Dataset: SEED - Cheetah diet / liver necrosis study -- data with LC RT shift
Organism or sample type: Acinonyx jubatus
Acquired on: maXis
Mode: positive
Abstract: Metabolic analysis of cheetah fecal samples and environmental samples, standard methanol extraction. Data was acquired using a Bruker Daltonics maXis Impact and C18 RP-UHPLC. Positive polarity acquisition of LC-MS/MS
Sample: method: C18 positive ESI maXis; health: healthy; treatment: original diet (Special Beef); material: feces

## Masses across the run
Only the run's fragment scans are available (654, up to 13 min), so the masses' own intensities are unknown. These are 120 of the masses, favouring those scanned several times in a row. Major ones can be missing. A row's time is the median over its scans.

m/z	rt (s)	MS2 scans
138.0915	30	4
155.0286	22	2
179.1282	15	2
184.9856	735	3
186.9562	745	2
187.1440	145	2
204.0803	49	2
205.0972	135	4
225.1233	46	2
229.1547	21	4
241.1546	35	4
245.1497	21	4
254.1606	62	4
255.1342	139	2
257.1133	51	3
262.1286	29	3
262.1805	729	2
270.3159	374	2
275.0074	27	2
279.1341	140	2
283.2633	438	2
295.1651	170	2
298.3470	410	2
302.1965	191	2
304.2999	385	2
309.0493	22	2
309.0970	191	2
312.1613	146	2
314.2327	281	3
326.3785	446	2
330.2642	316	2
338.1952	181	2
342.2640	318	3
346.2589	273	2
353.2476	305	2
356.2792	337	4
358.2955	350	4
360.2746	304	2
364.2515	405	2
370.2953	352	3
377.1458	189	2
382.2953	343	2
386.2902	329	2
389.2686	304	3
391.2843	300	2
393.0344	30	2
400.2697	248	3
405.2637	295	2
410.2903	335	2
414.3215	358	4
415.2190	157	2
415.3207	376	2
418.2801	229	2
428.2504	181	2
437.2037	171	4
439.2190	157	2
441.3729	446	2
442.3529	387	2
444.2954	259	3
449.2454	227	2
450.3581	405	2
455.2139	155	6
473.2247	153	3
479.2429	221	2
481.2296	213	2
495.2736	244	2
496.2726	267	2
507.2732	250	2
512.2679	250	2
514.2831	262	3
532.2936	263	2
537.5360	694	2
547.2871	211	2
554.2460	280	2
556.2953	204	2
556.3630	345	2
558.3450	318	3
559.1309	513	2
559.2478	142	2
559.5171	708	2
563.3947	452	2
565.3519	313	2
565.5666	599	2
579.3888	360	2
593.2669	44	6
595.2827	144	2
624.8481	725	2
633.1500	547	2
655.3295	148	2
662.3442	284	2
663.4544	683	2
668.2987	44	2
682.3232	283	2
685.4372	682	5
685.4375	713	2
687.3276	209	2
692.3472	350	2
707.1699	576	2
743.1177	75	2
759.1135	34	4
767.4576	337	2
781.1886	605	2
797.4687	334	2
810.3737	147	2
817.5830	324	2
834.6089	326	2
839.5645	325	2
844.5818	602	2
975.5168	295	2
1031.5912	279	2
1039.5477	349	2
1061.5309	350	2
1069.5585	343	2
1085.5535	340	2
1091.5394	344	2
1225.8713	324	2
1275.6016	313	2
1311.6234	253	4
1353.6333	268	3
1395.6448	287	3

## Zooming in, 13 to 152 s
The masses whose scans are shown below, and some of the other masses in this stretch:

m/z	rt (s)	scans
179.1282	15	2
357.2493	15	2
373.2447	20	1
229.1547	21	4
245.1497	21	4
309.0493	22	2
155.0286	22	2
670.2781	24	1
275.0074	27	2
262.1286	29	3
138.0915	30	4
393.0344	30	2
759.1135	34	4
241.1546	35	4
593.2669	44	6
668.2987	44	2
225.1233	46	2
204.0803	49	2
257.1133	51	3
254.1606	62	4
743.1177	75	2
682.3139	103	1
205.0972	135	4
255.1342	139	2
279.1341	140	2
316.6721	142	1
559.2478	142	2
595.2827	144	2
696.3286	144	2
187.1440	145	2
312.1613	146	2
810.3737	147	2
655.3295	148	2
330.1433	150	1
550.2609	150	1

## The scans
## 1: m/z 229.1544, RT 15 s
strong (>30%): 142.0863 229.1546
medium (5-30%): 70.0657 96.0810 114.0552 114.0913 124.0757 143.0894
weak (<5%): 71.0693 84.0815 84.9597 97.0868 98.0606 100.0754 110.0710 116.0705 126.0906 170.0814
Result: The ion is C11H21N2O3+. (p = 0.99).
Assigned peaks: 229.1546 C11H21N2O3+ (precursor); 142.0863 C7H12NO2+ (C4H9NO lost); 124.0757 C7H10NO+; 114.0913 C6H12NO+; 114.0552 C5H8NO2+; 96.0810 C6H10N+; 70.0657 C4H8N+

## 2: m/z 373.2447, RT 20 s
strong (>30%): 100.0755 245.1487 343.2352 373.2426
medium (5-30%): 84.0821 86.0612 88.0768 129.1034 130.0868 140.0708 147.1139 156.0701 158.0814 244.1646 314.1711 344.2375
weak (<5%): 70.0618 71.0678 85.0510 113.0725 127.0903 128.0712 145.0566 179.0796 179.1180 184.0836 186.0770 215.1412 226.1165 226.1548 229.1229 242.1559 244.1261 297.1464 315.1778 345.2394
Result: The ion is C17H33N4O5+. (p = 0.93).
Assigned peaks: 373.2426 C17H33N4O5+ (precursor); 343.2352 C16H31N4O4+ (CH2O lost); 314.1711 C14H24N3O5+ (C3H9N lost); 229.1229 C15H17O2+; 226.1548 C11H20N3O2+; 186.0770 C8H12NO4+; 179.1180 C10H15N2O+; 158.0814 C7H12NO3+; 140.0708 C7H10NO2+; 130.0868 C6H12NO2+; 128.0712 C6H10NO2+; 100.0755 C5H10NO+

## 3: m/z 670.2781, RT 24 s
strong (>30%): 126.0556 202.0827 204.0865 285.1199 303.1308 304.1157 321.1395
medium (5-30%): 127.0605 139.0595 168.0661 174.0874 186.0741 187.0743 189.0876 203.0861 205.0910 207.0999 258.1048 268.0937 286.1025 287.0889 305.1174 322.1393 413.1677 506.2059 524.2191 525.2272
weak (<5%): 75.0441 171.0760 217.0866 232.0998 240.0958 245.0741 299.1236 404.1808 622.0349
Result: Mass differences fit C6H10O4 to 524.2191. Low-mass fragments fit 174.0874 C6H12N3O3+.

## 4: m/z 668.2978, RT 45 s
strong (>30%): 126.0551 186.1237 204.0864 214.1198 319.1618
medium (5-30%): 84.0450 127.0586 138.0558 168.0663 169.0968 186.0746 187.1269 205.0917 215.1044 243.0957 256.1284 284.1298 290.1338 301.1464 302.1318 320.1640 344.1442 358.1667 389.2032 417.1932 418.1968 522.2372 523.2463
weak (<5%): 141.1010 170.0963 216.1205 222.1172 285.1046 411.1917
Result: Low-mass fragments fit 169.0968 C8H13N2O2+, 126.0551 C6H8NO2+.

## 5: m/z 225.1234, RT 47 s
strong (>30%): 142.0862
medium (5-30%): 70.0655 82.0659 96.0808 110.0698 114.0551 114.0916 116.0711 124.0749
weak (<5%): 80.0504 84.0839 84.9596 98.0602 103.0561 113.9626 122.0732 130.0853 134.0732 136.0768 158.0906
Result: C11H17N2O3+; most likely C11H16N2O3 as [M+H]+. No structure assigned. (p = 0.95). Class: Carboxylic acids and derivatives.
Assigned peaks: 142.0862 C7H12NO2+ (C4H5NO lost); 124.0749 C7H10NO+; 116.0711 C5H10NO2+; 114.0916 C6H12NO+; 114.0551 C5H8NO2+; 98.0602 C5H8NO+; 96.0808 C6H10N+; 82.0659 C5H8N+; 70.0655 C4H8N+

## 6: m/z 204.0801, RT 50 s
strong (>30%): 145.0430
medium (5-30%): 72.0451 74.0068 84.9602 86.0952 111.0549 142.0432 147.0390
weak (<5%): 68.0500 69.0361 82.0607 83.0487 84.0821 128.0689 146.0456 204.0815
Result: Low-mass fragments fit 111.0549 C5H7N2O+. Ranked ion formulas (unconfirmed): C7H14N3O2S+ 0.27.

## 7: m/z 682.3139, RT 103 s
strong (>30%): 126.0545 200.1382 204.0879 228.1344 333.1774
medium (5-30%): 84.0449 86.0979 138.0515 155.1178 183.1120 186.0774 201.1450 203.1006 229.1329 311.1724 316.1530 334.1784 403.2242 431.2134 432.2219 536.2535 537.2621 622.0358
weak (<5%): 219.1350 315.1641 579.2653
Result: C27H48N5O15+; most likely C27H47N5O15 as [M+H]+. No structure assigned. (p = 0.91).
Assigned peaks: 537.2621 C18H41N4O14+; 333.1774 C13H25N4O6+; 316.1530 C16H20N4O3+•; 311.1724 C14H23N4O4+; 229.1329 C14H17N2O+; 228.1344 C10H18N3O3+; 219.1350 C9H19N2O4+; 204.0879 C9H10N5O+; 186.0774 C9H8N5+; 183.1120 C9H15N2O2+; 155.1178 C8H15N2O+; 126.0545 C6H8NO2+; 84.0449 C4H6NO+

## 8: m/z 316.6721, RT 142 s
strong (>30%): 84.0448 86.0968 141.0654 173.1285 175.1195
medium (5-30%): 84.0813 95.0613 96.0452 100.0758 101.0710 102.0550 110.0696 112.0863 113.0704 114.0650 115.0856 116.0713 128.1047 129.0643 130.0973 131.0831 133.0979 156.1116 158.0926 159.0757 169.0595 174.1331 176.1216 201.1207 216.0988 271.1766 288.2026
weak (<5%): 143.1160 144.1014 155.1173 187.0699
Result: Low-mass fragments fit 102.0550 C4H8NO2+, 101.0710 C4H9N2O+, 100.0758 C5H10NO+, 86.0968 C5H12N+, 84.0813 C5H10N+, 84.0448 C4H6NO+. Often a marker: 86.0968 (leucine or isoleucine immonium), 84.0448 (glutamate or glutamine fragment); isomers are possible.

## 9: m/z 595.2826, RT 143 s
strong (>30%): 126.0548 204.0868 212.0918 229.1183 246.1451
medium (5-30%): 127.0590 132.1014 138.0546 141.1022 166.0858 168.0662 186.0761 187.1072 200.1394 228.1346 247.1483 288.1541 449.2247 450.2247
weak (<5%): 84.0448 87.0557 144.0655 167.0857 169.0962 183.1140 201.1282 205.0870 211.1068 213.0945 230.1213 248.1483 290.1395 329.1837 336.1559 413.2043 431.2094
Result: C24H43N4O13+; most likely C24H42N4O13 as [M+H]+. No structure assigned. (p = 0.86).
Assigned peaks: 450.2247 C22H32N3O7+; 449.2247 C18H33N4O9+; 246.1451 C10H20N3O4+; 229.1183 C10H17N2O4+; 228.1346 C10H18N3O3+; 212.0918 C10H14NO4+; 205.0870 C12H13O3+; 204.0868 C8H14NO5+; 200.1394 C9H18N3O2+; 187.1072 C8H15N2O3+; 186.0761 C8H12NO4+; 168.0662 C8H10NO3+; 166.0858 C9H12NO2+; 141.1022 C7H13N2O+; 138.0546 C7H8NO2+; 132.1014 C6H14NO2+; 126.0548 C6H8NO2+

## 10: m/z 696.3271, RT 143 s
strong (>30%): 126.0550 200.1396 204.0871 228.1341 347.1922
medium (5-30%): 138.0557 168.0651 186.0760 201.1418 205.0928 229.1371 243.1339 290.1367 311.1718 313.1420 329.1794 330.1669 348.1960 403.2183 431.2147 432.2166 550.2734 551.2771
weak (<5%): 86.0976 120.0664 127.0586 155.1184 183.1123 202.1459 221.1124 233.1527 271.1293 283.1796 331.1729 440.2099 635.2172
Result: C28H50N5O15+; most likely C28H49N5O15 as [M+H]+. No structure assigned. (p = 0.80).
Assigned peaks: 431.2147 C18H31N4O8+; 347.1922 C14H27N4O6+; 330.1669 C14H24N3O6+; 311.1718 C14H23N4O4+; 243.1339 C11H19N2O4+; 228.1341 C10H18N3O3+; 200.1396 C9H18N3O2+; 186.0760 C8H12NO4+; 183.1123 C9H15N2O2+; 168.0651 C8H10NO3+; 138.0557 C7H8NO2+; 126.0550 C6H8NO2+
Structure candidates for C28H49N5O15 [M+H]+, most likely first: CC(=O)NC1C(NC(=O)CC(N)C(=O)NC(CC(C)C)C(=O)NC(C(=O)O)C(C)OC2OC(C)C(O)C(O)C2O)OC(CO)C(O)C1O (in silico) 12%; not listed 88%

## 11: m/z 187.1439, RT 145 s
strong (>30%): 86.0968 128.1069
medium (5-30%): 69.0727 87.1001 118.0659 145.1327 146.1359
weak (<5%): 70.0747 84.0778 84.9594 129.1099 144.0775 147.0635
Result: The ion is C9H19N2O2+. A better scan would help confirm this. (p = 0.92).
Assigned peaks: 145.1327 C7H17N2O+ (C2H2O lost); 128.1069 C7H14NO+ (C2H5NO lost); 86.0968 C5H12N+

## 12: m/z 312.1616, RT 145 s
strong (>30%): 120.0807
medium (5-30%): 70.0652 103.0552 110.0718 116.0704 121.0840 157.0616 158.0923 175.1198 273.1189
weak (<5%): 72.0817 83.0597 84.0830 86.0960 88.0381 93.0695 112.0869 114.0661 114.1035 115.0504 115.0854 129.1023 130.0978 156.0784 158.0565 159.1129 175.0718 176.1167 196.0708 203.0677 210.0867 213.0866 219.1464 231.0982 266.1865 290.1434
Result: Low-mass fragments fit 120.0807 C8H10N+, 116.0704 C5H10NO2+, 110.0718 C5H8N3+, 70.0652 C4H8N+. Often a marker: 120.0807 (phenylalanine immonium); isomers are possible.

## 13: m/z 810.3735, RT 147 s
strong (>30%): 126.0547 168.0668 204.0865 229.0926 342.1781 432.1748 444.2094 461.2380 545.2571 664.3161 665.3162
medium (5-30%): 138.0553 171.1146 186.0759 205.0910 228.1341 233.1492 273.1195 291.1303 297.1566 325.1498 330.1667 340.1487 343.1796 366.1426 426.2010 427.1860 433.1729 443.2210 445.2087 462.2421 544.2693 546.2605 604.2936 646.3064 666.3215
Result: Mass differences fit C6H10O4 to 664.3161. Low-mass fragments fit 138.0553 C7H8NO2+, 126.0547 C6H8NO2+.

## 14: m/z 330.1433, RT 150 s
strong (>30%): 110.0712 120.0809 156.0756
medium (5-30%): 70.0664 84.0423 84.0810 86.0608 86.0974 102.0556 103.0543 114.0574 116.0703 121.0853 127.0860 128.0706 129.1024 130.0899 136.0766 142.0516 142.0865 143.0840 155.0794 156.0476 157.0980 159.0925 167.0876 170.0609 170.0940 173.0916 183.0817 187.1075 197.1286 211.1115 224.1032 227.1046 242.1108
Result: Low-mass fragments fit 142.0865 C7H12NO2+, 129.1024 C6H13N2O+, 128.0706 C6H10NO2+, 120.0809 C8H10N+, 116.0703 C5H10NO2+, 110.0712 C5H8N3+, 103.0543 C8H7+, 84.0810 C5H10N+. Often a marker: 120.0809 (phenylalanine immonium), 110.0712 (histidine immonium), 84.0810 (lysine or pipecolate immonium); isomers are possible.

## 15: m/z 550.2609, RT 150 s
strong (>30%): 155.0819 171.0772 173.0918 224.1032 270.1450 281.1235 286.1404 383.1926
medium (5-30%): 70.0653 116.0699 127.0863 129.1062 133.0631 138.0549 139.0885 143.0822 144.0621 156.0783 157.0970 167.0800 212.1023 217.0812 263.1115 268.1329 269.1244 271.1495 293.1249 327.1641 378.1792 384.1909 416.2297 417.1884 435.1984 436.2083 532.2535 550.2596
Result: Low-mass fragments fit 173.0918 C7H13N2O3+, 157.0970 C7H13N2O2+, 155.0819 C7H11N2O2+, 138.0549 C7H8NO2+, 127.0863 C6H11N2O+, 70.0653 C4H8N+. Often a marker: 70.0653 (proline immonium); isomers are possible.

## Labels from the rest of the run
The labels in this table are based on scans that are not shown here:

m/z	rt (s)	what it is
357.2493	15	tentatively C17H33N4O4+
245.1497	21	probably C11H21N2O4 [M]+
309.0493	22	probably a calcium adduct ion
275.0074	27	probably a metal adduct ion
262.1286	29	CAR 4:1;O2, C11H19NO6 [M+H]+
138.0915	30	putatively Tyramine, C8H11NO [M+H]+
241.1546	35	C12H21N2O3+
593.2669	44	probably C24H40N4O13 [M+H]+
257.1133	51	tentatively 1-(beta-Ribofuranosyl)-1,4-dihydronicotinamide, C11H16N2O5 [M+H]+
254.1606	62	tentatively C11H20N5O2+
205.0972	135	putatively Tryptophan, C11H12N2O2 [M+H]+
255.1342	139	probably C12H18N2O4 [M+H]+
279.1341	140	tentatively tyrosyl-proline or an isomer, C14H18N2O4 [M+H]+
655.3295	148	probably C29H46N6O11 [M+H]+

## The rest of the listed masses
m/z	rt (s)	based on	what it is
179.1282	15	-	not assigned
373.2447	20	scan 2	C17H33N4O5+
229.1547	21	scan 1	C11H21N2O3+
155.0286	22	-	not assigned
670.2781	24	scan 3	not assigned
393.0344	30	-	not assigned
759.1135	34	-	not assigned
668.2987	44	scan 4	not assigned
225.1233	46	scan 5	probably C11H16N2O3 [M+H]+
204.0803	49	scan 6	not assigned
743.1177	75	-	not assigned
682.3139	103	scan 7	probably C27H47N5O15 [M+H]+
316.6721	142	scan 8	not assigned
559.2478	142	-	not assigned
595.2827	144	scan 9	probably C24H42N4O13 [M+H]+
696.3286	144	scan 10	probably C28H49N5O15 [M+H]+
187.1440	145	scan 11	probably C9H19N2O2+
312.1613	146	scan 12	not assigned
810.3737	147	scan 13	not assigned
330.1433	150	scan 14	not assigned
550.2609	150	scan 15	not assigned